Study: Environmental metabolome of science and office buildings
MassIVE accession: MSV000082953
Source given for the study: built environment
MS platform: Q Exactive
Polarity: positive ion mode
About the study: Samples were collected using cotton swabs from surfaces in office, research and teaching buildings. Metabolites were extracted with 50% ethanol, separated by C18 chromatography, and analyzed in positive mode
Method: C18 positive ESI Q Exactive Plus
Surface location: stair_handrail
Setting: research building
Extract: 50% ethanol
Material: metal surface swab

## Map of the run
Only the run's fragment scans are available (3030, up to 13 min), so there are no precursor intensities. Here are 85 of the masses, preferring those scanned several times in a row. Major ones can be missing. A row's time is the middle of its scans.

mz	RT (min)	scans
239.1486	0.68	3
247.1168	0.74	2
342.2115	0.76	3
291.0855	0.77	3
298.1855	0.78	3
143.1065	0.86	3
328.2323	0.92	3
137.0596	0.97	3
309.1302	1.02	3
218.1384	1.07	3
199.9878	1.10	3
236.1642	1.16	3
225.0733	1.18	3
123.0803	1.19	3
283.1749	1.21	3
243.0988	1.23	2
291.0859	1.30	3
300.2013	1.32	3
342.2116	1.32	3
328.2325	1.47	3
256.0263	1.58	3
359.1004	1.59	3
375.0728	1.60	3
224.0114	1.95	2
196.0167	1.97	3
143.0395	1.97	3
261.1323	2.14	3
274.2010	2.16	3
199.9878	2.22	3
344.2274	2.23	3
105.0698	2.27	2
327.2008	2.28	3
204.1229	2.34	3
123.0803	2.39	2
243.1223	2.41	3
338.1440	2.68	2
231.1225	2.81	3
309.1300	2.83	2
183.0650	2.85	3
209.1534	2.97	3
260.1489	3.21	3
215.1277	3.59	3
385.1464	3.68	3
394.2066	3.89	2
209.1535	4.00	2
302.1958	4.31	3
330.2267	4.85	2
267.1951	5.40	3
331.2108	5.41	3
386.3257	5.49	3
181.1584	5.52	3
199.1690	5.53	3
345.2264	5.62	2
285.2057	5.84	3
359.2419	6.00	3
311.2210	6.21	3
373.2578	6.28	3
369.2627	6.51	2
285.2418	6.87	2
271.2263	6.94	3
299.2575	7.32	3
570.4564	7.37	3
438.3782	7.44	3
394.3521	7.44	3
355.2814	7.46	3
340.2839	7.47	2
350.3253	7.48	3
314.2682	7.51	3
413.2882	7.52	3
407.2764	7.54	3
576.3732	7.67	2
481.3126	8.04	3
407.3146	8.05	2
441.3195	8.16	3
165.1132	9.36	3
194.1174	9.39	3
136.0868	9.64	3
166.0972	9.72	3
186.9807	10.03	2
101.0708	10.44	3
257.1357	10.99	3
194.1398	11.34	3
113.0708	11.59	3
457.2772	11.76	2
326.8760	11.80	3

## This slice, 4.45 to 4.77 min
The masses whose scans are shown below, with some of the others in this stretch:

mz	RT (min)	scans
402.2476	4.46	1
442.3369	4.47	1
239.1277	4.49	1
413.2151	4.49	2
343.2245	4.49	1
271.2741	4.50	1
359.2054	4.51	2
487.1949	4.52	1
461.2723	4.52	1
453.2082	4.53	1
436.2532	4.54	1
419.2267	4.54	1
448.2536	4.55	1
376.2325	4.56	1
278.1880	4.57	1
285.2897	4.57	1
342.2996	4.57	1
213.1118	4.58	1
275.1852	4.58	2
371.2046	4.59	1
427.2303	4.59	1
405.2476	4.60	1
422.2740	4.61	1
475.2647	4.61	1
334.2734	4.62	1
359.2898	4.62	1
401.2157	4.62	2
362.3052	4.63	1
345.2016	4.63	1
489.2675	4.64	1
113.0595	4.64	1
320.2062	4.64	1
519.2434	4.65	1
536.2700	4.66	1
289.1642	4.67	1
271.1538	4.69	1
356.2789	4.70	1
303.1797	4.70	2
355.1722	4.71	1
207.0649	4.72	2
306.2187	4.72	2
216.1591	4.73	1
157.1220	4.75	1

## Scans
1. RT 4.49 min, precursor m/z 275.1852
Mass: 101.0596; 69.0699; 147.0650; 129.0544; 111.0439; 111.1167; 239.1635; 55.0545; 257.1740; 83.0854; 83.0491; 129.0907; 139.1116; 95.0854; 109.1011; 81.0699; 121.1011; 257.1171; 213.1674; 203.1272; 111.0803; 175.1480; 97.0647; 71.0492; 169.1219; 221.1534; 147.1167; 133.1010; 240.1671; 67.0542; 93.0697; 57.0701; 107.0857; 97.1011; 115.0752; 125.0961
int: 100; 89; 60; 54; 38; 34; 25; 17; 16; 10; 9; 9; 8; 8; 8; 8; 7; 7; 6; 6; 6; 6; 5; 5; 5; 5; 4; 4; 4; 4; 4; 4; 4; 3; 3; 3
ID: Likely formula C14H26O5 ([M+H]+, ion C14H27O5+).
Peak formulas, by exact mass:
  257.1740: C14H25O4+ (H2O lost)
  239.1635: C14H23O3+ (2 H2O lost)
  221.1534: C14H21O2+ (3 H2O lost)
  203.1272: C10H19O4+ (C4H8O lost)
  175.1480: C13H19+
  169.1219: C10H17O2+
  147.1167: C11H15+
  147.0650: C6H11O4+
  139.1116: C9H15O+
  133.1010: C10H13+
  129.0907: C7H13O2+
  129.0544: C6H9O3+
  121.1011: C9H13+
  111.1167: C8H15+
  111.0803: C7H11O+
  111.0439: C6H7O2+
  109.1011: C8H13+
  101.0596: C5H9O2+
  97.0647: C6H9O+
  95.0854: C7H11+
  83.0854: C6H11+
  83.0491: C5H7O+
  81.0699: C6H9+
  71.0492: C4H7O+
  69.0699: C5H9+
  55.0545: C4H7+

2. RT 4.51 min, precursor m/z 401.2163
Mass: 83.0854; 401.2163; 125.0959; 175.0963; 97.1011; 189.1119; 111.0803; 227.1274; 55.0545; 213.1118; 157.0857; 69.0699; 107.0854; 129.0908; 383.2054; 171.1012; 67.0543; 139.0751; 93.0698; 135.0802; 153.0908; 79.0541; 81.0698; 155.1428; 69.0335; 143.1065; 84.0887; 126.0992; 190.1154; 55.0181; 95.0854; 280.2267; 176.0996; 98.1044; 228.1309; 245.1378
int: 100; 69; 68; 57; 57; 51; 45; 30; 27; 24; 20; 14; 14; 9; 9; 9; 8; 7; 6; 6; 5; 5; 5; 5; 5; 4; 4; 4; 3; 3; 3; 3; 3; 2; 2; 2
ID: Ion formula probably C20H33O8+.
Peak formulas, by exact mass:
  401.2163: C20H33O8+ (precursor)
  383.2054: C20H31O7+ (H2O lost)
  227.1274: C12H19O4+
  213.1118: C11H17O4+
  189.1119: C9H17O4+
  175.0963: C8H15O4+
  171.1012: C9H15O3+
  157.0857: C8H13O3+
  155.1428: C10H19O+
  153.0908: C9H13O2+
  143.1065: C8H15O2+
  139.0751: C8H11O2+
  135.0802: C9H11O+
  129.0908: C7H13O2+
  125.0959: C8H13O+
  111.0803: C7H11O+
  107.0854: C8H11+
  97.1011: C7H13+
  93.0698: C7H9+
  83.0854: C6H11+
  81.0698: C6H9+
  79.0541: C6H7+
  69.0699: C5H9+
  69.0335: C4H5O+
  67.0543: C5H7+
  55.0545: C4H7+

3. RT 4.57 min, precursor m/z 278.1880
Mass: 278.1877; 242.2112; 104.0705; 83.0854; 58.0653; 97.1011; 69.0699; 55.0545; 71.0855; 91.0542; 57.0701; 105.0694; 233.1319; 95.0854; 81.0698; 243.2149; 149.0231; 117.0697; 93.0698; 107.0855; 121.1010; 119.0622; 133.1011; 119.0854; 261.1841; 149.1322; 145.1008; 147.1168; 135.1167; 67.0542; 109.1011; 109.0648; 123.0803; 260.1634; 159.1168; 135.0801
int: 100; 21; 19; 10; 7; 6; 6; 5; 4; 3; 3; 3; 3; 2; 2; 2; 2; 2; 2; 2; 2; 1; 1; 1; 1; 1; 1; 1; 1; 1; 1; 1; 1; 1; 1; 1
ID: Losses from the precursor: HCl to 242.2112. Small ions: 159.1168 C12H15+, 149.1322 C11H17+, 147.1168 C11H15+, 145.1008 C11H13+, 135.1167 C10H15+, 133.1011 C10H13+, 123.0803 C8H11O+, 121.1010 C9H13+, 119.0854 C9H11+, 117.0697 C9H9+, 109.1011 C8H13+, 109.0648 C7H9O+, 107.0855 C8H11+, 105.0694 C8H9+, 104.0705 C4H10NO2+, 97.1011 C7H13+, 95.0854 C7H11+, 93.0698 C7H9+, 91.0542 C7H7+, 83.0854 C6H11+, 81.0698 C6H9+, 71.0855 C5H11+, 69.0699 C5H9+, 67.0542 C5H7+, 58.0653 C3H8N+, 57.0701 C4H9+, 55.0545 C4H7+. Commonly read as 91.0542 (benzyl or tropylium), though other structures fit.

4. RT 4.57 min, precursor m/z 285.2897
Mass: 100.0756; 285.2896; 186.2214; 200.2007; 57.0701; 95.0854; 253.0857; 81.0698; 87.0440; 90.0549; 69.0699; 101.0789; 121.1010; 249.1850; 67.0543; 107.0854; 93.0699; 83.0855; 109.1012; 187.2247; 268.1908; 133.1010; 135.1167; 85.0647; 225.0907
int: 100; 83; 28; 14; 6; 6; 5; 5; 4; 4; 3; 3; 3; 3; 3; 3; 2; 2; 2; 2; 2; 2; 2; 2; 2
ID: Likely formula C17H37N2O ([M]+, ion C17H37N2O+).
Candidates for C17H37N2O [M]+, with the chance of each:
  CCCCCCCCCC[N+](C)(C)CCCNC(C)=O (in silico) (12%)
  something else (88%)
Peak formulas, by exact mass:
  285.2896: C17H37N2O+ (precursor)
  200.2007: C12H26NO+ (C5H11N lost)
  186.2214: C12H28N+ (C5H9NO lost)
  100.0756: C5H10NO+
  95.0854: C7H11+
  81.0698: C6H9+
  57.0701: C4H9+

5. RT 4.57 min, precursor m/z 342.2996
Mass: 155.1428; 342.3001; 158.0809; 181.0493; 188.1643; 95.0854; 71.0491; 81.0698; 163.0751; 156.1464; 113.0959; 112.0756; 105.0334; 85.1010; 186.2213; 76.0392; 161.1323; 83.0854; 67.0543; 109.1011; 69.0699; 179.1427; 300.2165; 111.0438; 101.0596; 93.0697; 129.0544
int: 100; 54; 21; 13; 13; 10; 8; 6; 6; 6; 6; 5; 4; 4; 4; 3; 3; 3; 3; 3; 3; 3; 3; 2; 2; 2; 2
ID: Ion formula probably C20H40NO3+.
Peak formulas, by exact mass:
  342.3001: C20H40NO3+ (precursor)
  188.1643: C10H22NO2+
  158.0809: C7H12NO3+
  155.1428: C10H19O+
  113.0959: C7H13O+
  112.0756: C6H10NO+
  105.0334: C7H5O+
  95.0854: C7H11+
  81.0698: C6H9+
  71.0491: C4H7O+

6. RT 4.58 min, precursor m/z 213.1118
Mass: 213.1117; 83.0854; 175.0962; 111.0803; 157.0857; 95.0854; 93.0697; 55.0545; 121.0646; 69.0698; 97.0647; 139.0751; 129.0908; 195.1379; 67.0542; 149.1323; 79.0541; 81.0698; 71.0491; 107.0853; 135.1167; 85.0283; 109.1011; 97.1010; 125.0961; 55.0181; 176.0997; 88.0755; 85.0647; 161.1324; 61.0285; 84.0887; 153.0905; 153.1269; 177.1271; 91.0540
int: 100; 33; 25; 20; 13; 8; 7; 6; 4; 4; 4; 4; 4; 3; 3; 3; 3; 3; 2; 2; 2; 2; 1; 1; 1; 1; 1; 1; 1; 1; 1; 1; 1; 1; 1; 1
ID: Ion formula C11H17O4+; adduct and structure open.
Peak formulas, by exact mass:
  213.1117: C11H17O4+ (precursor)
  175.0962: C8H15O4+ (C3H2 lost)
  157.0857: C8H13O3+ (C3H4O lost)
  139.0751: C8H11O2+ (C3H6O2 lost)
  135.1167: C10H15+ (CH2O4 lost)
  129.0908: C7H13O2+ (C4H4O2 lost)
  125.0961: C8H13O+ (C3H4O3 lost)
  121.0646: C8H9O+ (C3H8O3 lost)
  111.0803: C7H11O+
  109.1011: C8H13+
  107.0853: C8H11+
  97.1010: C7H13+
  97.0647: C6H9O+
  95.0854: C7H11+
  93.0697: C7H9+
  85.0283: C4H5O2+
  83.0854: C6H11+
  81.0698: C6H9+
  79.0541: C6H7+
  71.0491: C4H7O+
  69.0698: C5H9+
  67.0542: C5H7+
  55.0545: C4H7+

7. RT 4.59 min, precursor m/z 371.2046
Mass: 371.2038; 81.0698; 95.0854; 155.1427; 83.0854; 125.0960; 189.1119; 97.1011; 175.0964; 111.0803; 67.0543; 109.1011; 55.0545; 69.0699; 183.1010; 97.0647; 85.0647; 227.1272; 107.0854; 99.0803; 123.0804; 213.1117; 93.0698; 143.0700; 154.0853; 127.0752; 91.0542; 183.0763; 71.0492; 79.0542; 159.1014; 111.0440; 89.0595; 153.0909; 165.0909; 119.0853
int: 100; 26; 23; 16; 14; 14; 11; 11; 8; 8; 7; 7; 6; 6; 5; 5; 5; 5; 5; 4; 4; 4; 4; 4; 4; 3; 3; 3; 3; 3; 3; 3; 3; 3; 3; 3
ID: Small ions: 159.1014 C8H15O3+, 155.1427 C10H19O+, 153.0909 C9H13O2+, 143.0700 C7H11O3+, 127.0752 C7H11O2+, 125.0960 C8H13O+, 123.0804 C8H11O+, 119.0853 C9H11+, 111.0803 C7H11O+, 111.0440 C6H7O2+, 109.1011 C8H13+, 107.0854 C8H11+, 99.0803 C6H11O+, 97.1011 C7H13+, 97.0647 C6H9O+, 95.0854 C7H11+, 93.0698 C7H9+, 91.0542 C7H7+, 89.0595 C4H9O2+, 85.0647 C5H9O+, 83.0854 C6H11+, 81.0698 C6H9+, 79.0542 C6H7+, 71.0492 C4H7O+, 69.0699 C5H9+, 67.0543 C5H7+, 55.0545 C4H7+. Formula candidates: C19H31O7+, score 0.42.

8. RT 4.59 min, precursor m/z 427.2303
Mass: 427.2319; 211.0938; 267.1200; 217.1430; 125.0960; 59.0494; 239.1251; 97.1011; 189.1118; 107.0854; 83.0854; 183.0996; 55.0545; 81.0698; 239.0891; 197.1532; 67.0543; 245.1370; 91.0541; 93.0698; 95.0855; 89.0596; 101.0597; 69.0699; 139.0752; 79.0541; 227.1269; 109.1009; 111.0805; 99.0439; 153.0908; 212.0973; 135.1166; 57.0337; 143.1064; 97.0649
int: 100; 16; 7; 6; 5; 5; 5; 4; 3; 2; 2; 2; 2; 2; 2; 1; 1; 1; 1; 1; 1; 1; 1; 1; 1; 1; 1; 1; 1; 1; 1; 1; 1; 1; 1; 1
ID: Ion formula probably C20H36NaO8+.
Peak formulas, by exact mass:
  427.2319: C20H36NaO8+ (precursor)
  267.1200: C12H20NaO5+
  245.1370: C12H21O5+
  239.1251: C11H20NaO4+
  239.0891: C10H16NaO5+
  227.1269: C12H19O4+
  217.1430: C11H21O4+
  211.0938: C9H16NaO4+
  197.1532: C12H21O2+
  189.1118: C9H17O4+
  183.0996: C8H16NaO3+
  153.0908: C9H13O2+
  143.1064: C8H15O2+
  139.0752: C8H11O2+
  135.1166: C10H15+
  125.0960: C8H13O+
  111.0805: C7H11O+
  109.1009: C8H13+
  107.0854: C8H11+
  101.0597: C5H9O2+
  99.0439: C5H7O2+
  97.1011: C7H13+
  97.0649: C6H9O+
  95.0855: C7H11+
  93.0698: C7H9+
  91.0541: C7H7+
  89.0596: C4H9O2+
  83.0854: C6H11+
  81.0698: C6H9+
  79.0541: C6H7+
  69.0699: C5H9+
  67.0543: C5H7+
  59.0494: C3H7O+
  57.0337: C3H5O+
  55.0545: C4H7+

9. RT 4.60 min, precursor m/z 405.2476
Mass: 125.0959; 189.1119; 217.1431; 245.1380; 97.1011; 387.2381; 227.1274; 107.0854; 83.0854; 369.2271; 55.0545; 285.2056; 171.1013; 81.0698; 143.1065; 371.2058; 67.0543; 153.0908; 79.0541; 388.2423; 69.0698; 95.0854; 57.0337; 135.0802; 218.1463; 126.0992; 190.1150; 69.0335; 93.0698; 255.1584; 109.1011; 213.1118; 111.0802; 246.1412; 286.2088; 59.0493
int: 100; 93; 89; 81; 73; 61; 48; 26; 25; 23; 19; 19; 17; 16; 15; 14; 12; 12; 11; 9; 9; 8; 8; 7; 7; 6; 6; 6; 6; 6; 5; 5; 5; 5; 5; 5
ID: Ion formula probably C20H37O8+.
Peak formulas, by exact mass:
  387.2381: C20H35O7+ (H2O lost)
  371.2058: C19H31O7+
  369.2271: C20H33O6+ (2 H2O lost)
  285.2056: C16H29O4+
  255.1584: C14H23O4+
  245.1380: C12H21O5+
  227.1274: C12H19O4+
  217.1431: C11H21O4+
  213.1118: C11H17O4+
  189.1119: C9H17O4+
  171.1013: C9H15O3+
  153.0908: C9H13O2+
  143.1065: C8H15O2+
  135.0802: C9H11O+
  125.0959: C8H13O+
  111.0802: C7H11O+
  109.1011: C8H13+
  107.0854: C8H11+
  97.1011: C7H13+
  95.0854: C7H11+
  93.0698: C7H9+
  83.0854: C6H11+
  81.0698: C6H9+
  79.0541: C6H7+
  69.0698: C5H9+
  69.0335: C4H5O+
  67.0543: C5H7+
  59.0493: C3H7O+
  57.0337: C3H5O+
  55.0545: C4H7+

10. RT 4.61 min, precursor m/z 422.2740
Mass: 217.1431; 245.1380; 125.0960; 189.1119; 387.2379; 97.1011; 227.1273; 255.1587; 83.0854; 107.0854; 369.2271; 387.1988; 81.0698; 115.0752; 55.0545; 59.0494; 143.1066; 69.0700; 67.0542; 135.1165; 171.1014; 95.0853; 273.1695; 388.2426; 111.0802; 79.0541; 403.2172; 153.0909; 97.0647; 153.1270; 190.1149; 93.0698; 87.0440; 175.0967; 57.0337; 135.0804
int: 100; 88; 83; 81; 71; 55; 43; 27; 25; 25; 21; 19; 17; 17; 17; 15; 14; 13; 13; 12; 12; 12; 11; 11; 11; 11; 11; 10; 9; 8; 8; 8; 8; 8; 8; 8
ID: Ion formula probably C20H40NO8+.
Peak formulas, by exact mass:
  387.2379: C20H35O7+ (H2O + NH3 lost)
  369.2271: C20H33O6+ (2 H2O + NH3 lost)
  273.1695: C14H25O5+
  245.1380: C12H21O5+
  227.1273: C12H19O4+
  217.1431: C11H21O4+
  189.1119: C9H17O4+
  175.0967: C8H15O4+
  171.1014: C9H15O3+
  153.1270: C10H17O+
  153.0909: C9H13O2+
  143.1066: C8H15O2+
  135.1165: C10H15+
  135.0804: C9H11O+
  125.0960: C8H13O+
  115.0752: C6H11O2+
  111.0802: C7H11O+
  107.0854: C8H11+
  97.1011: C7H13+
  97.0647: C6H9O+
  95.0853: C7H11+
  93.0698: C7H9+
  87.0440: C4H7O2+
  83.0854: C6H11+
  81.0698: C6H9+
  79.0541: C6H7+
  69.0700: C5H9+
  67.0542: C5H7+
  59.0494: C3H7O+
  57.0337: C3H5O+
  55.0545: C4H7+

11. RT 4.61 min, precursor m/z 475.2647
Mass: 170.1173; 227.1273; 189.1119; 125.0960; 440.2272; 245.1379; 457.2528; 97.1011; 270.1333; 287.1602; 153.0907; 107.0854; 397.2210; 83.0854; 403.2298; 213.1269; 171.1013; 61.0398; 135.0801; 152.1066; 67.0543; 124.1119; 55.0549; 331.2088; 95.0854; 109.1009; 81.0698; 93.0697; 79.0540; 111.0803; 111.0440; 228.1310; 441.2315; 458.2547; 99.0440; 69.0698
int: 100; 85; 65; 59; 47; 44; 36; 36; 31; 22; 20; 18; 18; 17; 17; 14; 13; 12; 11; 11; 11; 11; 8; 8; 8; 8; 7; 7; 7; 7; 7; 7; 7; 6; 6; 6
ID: Ion formula probably C22H39N2O9+.
Peak formulas, by exact mass:
  457.2528: C22H37N2O8+ (H2O lost)
  440.2272: C22H34NO8+ (H2O + NH3 lost)
  397.2210: C21H33O7+ (CH6N2O2 lost)
  287.1602: C13H23N2O5+
  270.1333: C13H20NO5+
  245.1379: C12H21O5+
  227.1273: C12H19O4+
  213.1269: C15H17O+
  189.1119: C9H17O4+
  171.1013: C9H15O3+
  170.1173: C9H16NO2+
  153.0907: C9H13O2+
  152.1066: C9H14NO+
  135.0801: C9H11O+
  125.0960: C8H13O+
  124.1119: C8H14N+
  111.0803: C7H11O+
  111.0440: C6H7O2+
  109.1009: C8H13+
  107.0854: C8H11+
  99.0440: C5H7O2+
  97.1011: C7H13+
  95.0854: C7H11+
  93.0697: C7H9+
  83.0854: C6H11+
  81.0698: C6H9+
  79.0540: C6H7+
  69.0698: C5H9+
  67.0543: C5H7+
  55.0549: C4H7+

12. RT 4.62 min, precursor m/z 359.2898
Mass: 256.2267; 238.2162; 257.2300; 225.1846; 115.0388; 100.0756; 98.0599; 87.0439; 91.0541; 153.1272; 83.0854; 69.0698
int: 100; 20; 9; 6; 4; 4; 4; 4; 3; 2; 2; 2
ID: Formula candidates: C19H39N2O4+, score 0.53. The first would be C19H38N2O4 as [M+H]+. Assuming C19H39N2O4+: peaks explained: 256.2267 C15H30NO2+, 238.2162 C15H28NO+, 225.1846 C14H25O2+, 115.0388 C5H7O3+, 100.0756 C5H10NO+. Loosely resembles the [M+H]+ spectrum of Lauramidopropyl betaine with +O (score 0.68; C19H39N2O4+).

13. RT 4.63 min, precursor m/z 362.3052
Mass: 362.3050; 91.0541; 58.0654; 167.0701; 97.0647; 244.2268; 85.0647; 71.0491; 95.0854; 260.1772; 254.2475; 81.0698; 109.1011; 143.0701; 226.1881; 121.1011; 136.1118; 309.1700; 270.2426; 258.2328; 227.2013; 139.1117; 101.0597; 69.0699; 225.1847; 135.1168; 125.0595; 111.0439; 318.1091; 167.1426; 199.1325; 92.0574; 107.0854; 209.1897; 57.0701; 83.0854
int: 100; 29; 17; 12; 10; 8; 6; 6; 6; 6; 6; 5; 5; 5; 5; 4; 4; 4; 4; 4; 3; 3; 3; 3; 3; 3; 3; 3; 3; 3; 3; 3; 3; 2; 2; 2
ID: Likely formula C23H40NO2 ([M]+, ion C23H40NO2+).
Candidates for C23H40NO2 [M]+, with the chance of each:
  C[N+](C)(CCCCCCCCCCCCCC(=O)O)Cc1ccccc1 (16%)
  something else (84%)
Peak formulas, by exact mass:
  362.3050: C23H40NO2+ (precursor)
  270.2426: C16H32NO2+ (C7H8 lost)
  260.1772: C17H24O2+•
  258.2328: C19H30+•
  254.2475: C16H32NO+
  244.2268: C14H30NO2+
  225.1847: C14H25O2+
  209.1897: C14H25O+
  167.1426: C11H19O+
  139.1117: C9H15O+
  136.1118: C9H14N+
  135.1168: C10H15+
  125.0595: C7H9O2+
  121.1011: C9H13+
  111.0439: C6H7O2+
  109.1011: C8H13+
  107.0854: C8H11+
  101.0597: C5H9O2+
  97.0647: C6H9O+
  95.0854: C7H11+
  91.0541: C7H7+
  85.0647: C5H9O+
  83.0854: C6H11+
  81.0698: C6H9+
  71.0491: C4H7O+
  69.0699: C5H9+
  58.0654: C3H8N+
  57.0701: C4H9+

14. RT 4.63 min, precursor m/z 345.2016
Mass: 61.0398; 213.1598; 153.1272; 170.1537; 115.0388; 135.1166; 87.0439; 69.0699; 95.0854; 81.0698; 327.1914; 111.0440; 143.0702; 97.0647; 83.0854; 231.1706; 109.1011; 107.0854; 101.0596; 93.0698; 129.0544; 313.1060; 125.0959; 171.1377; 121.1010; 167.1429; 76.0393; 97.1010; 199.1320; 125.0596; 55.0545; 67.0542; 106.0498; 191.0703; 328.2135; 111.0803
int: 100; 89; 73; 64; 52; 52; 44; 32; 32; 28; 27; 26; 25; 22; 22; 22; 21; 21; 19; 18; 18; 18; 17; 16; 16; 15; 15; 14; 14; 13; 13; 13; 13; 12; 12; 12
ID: Likely formula C16H28N2O6 ([M+H]+, ion C16H29N2O6+).
Peak formulas, by exact mass:
  327.1914: C16H27N2O5+ (H2O lost)
  231.1706: C11H23N2O3+
  213.1598: C11H21N2O2+
  199.1320: C11H19O3+
  171.1377: C10H19O2+
  170.1537: C10H20NO+
  167.1429: C11H19O+
  153.1272: C10H17O+
  143.0702: C7H11O3+
  135.1166: C10H15+
  129.0544: C6H9O3+
  125.0959: C8H13O+
  125.0596: C7H9O2+
  121.1010: C9H13+
  115.0388: C5H7O3+
  111.0803: C7H11O+
  111.0440: C6H7O2+
  109.1011: C8H13+
  107.0854: C8H11+
  106.0498: C3H8NO3+
  101.0596: C5H9O2+
  97.1010: C7H13+
  97.0647: C6H9O+
  95.0854: C7H11+
  93.0698: C7H9+
  87.0439: C4H7O2+
  83.0854: C6H11+
  81.0698: C6H9+
  76.0393: C2H6NO2+
  69.0699: C5H9+
  67.0542: C5H7+
  55.0545: C4H7+

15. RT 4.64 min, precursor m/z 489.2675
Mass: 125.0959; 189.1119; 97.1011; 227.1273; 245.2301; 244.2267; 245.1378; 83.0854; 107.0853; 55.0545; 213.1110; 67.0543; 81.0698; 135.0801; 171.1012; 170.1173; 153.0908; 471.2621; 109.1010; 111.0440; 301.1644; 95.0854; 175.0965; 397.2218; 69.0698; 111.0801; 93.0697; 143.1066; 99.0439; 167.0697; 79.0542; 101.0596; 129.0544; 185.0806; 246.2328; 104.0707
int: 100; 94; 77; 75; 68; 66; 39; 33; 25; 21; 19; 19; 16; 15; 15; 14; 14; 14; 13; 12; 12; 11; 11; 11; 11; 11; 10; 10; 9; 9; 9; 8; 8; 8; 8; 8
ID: Small ions: 171.1012 C9H15O3+, 170.1173 C9H16NO2+, 143.1066 C8H15O2+, 135.0801 C9H11O+, 129.0544 C6H9O3+, 125.0959 C8H13O+, 111.0801 C7H11O+, 111.0440 C6H7O2+, 109.1010 C8H13+, 107.0853 C8H11+, 104.0707 C4H10NO2+, 101.0596 C5H9O2+, 99.0439 C5H7O2+, 97.1011 C7H13+, 95.0854 C7H11+, 93.0697 C7H9+, 83.0854 C6H11+, 81.0698 C6H9+, 79.0542 C6H7+, 69.0698 C5H9+, 67.0543 C5H7+, 55.0545 C4H7+.

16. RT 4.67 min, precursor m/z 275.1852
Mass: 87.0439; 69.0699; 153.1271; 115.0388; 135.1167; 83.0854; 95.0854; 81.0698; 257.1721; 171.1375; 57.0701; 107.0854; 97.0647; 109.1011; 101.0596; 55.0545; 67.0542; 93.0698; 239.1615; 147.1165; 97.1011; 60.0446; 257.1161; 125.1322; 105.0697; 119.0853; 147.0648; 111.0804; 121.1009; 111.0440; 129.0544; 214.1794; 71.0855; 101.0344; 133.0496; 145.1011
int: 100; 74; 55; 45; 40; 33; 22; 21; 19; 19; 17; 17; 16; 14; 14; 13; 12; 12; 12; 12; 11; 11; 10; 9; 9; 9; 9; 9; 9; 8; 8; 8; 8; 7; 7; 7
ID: [M+H]+ of C14H26O5; best candidate, uncertain: 5-(9-hydroxynonoxy)-5-oxopentanoic acid, O=C(O)CCCC(=O)OCCCCCCCCCO.
Candidates for C14H26O5 [M+H]+, with the chance of each:
  5-(9-hydroxynonoxy)-5-oxopentanoic acid, O=C(O)CCCC(=O)OCCCCCCCCCO (56%)
  something else (44%)
Peak formulas, by exact mass:
  171.1375: C10H19O2+
  153.1271: C10H17O+
  147.1165: C11H15+
  147.0648: C6H11O4+
  145.1011: C11H13+
  135.1167: C10H15+
  133.0496: C5H9O4+
  129.0544: C6H9O3+
  125.1322: C9H17+
  121.1009: C9H13+
  119.0853: C9H11+
  115.0388: C5H7O3+
  111.0804: C7H11O+
  111.0440: C6H7O2+
  109.1011: C8H13+
  107.0854: C8H11+
  105.0697: C8H9+
  101.0596: C5H9O2+
  97.1011: C7H13+
  97.0647: C6H9O+
  95.0854: C7H11+
  93.0698: C7H9+
  87.0439: C4H7O2+
  83.0854: C6H11+
  81.0698: C6H9+
  71.0855: C5H11+
  69.0699: C5H9+
  67.0542: C5H7+
  57.0701: C4H9+
  55.0545: C4H7+

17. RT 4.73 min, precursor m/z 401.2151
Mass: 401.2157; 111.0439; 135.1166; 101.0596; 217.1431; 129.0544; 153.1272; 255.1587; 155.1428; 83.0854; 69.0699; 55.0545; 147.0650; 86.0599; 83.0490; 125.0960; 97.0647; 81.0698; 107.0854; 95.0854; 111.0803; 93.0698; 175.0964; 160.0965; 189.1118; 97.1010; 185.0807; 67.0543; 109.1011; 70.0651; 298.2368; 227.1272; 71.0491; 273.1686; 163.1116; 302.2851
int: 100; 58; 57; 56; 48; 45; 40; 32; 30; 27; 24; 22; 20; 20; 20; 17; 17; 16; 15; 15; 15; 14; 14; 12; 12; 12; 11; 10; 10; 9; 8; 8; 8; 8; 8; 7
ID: Losses from the precursor: C6H10O4 to 255.1587. Small ions: 163.1116 C11H15O+, 160.0965 C7H14NO3+, 155.1428 C10H19O+, 153.1272 C10H17O+, 147.0650 C6H11O4+, 135.1166 C10H15+, 129.0544 C6H9O3+, 125.0960 C8H13O+, 111.0803 C7H11O+, 111.0439 C6H7O2+, 109.1011 C8H13+, 107.0854 C8H11+, 101.0596 C5H9O2+, 97.1010 C7H13+, 97.0647 C6H9O+, 95.0854 C7H11+, 93.0698 C7H9+, 86.0599 C4H8NO+, 83.0854 C6H11+, 83.0490 C5H7O+, 81.0698 C6H9+, 71.0491 C4H7O+, 70.0651 C4H8N+, 69.0699 C5H9+, 67.0543 C5H7+, 55.0545 C4H7+. Commonly read as 70.0651 (proline immonium), though other structures fit. Formula candidates: C19H30N4NaO4+, score 0.15.

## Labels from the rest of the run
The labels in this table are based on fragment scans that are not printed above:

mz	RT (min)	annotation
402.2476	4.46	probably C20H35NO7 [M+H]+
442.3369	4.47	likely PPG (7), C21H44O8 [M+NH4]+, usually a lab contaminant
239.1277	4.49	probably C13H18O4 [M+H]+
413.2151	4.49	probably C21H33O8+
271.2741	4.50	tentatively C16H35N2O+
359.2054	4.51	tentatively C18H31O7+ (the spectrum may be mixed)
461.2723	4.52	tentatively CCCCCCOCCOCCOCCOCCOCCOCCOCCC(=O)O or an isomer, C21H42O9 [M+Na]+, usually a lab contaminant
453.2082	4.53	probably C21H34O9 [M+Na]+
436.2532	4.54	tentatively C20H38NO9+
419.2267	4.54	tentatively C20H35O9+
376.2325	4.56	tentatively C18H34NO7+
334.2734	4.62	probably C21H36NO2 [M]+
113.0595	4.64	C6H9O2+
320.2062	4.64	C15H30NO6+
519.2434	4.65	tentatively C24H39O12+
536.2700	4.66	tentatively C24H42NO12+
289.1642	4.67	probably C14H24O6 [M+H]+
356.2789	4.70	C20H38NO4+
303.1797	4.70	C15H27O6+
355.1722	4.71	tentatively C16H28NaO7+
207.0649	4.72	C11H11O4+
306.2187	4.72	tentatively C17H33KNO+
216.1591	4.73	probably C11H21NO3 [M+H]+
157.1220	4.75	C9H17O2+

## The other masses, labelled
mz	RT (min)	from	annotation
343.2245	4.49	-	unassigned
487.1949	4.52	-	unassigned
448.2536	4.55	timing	probably [M+NH4]+ of the molecule that gives 453.2082 (C21H34O9)
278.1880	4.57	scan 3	unassigned
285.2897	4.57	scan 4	probably C17H37N2O [M]+
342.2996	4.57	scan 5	tentatively C20H40NO3+
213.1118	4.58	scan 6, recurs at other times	C11H17O4+ (perhaps background, or a peak's tail)
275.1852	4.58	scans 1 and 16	tentatively 5-(9-hydroxynonoxy)-5-oxopentanoic acid, C14H26O5 [M+H]+
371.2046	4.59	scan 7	unassigned
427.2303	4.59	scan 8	tentatively C20H36NaO8+
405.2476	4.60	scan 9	tentatively C20H37O8+
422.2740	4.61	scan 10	tentatively C20H40NO8+
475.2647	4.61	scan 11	tentatively C22H39N2O9+
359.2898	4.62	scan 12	unassigned
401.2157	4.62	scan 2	tentatively C20H33O8+
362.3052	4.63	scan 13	probably C23H40NO2 [M]+
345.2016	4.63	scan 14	probably C16H28N2O6 [M+H]+
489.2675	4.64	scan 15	unassigned
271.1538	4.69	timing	probably [M+H-H2O]+ of the molecule that gives 289.1642 (C14H24O6)

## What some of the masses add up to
- At 4.53 min, 2 masses probably come from one molecule, C21H34O9: 453.2082 [M+Na]+ and 448.2536 [M+NH4]+.
- At 4.67 min, 2 masses probably come from one molecule, C14H24O6: 289.1642 [M+H]+ and 271.1538 [M+H-H2O]+.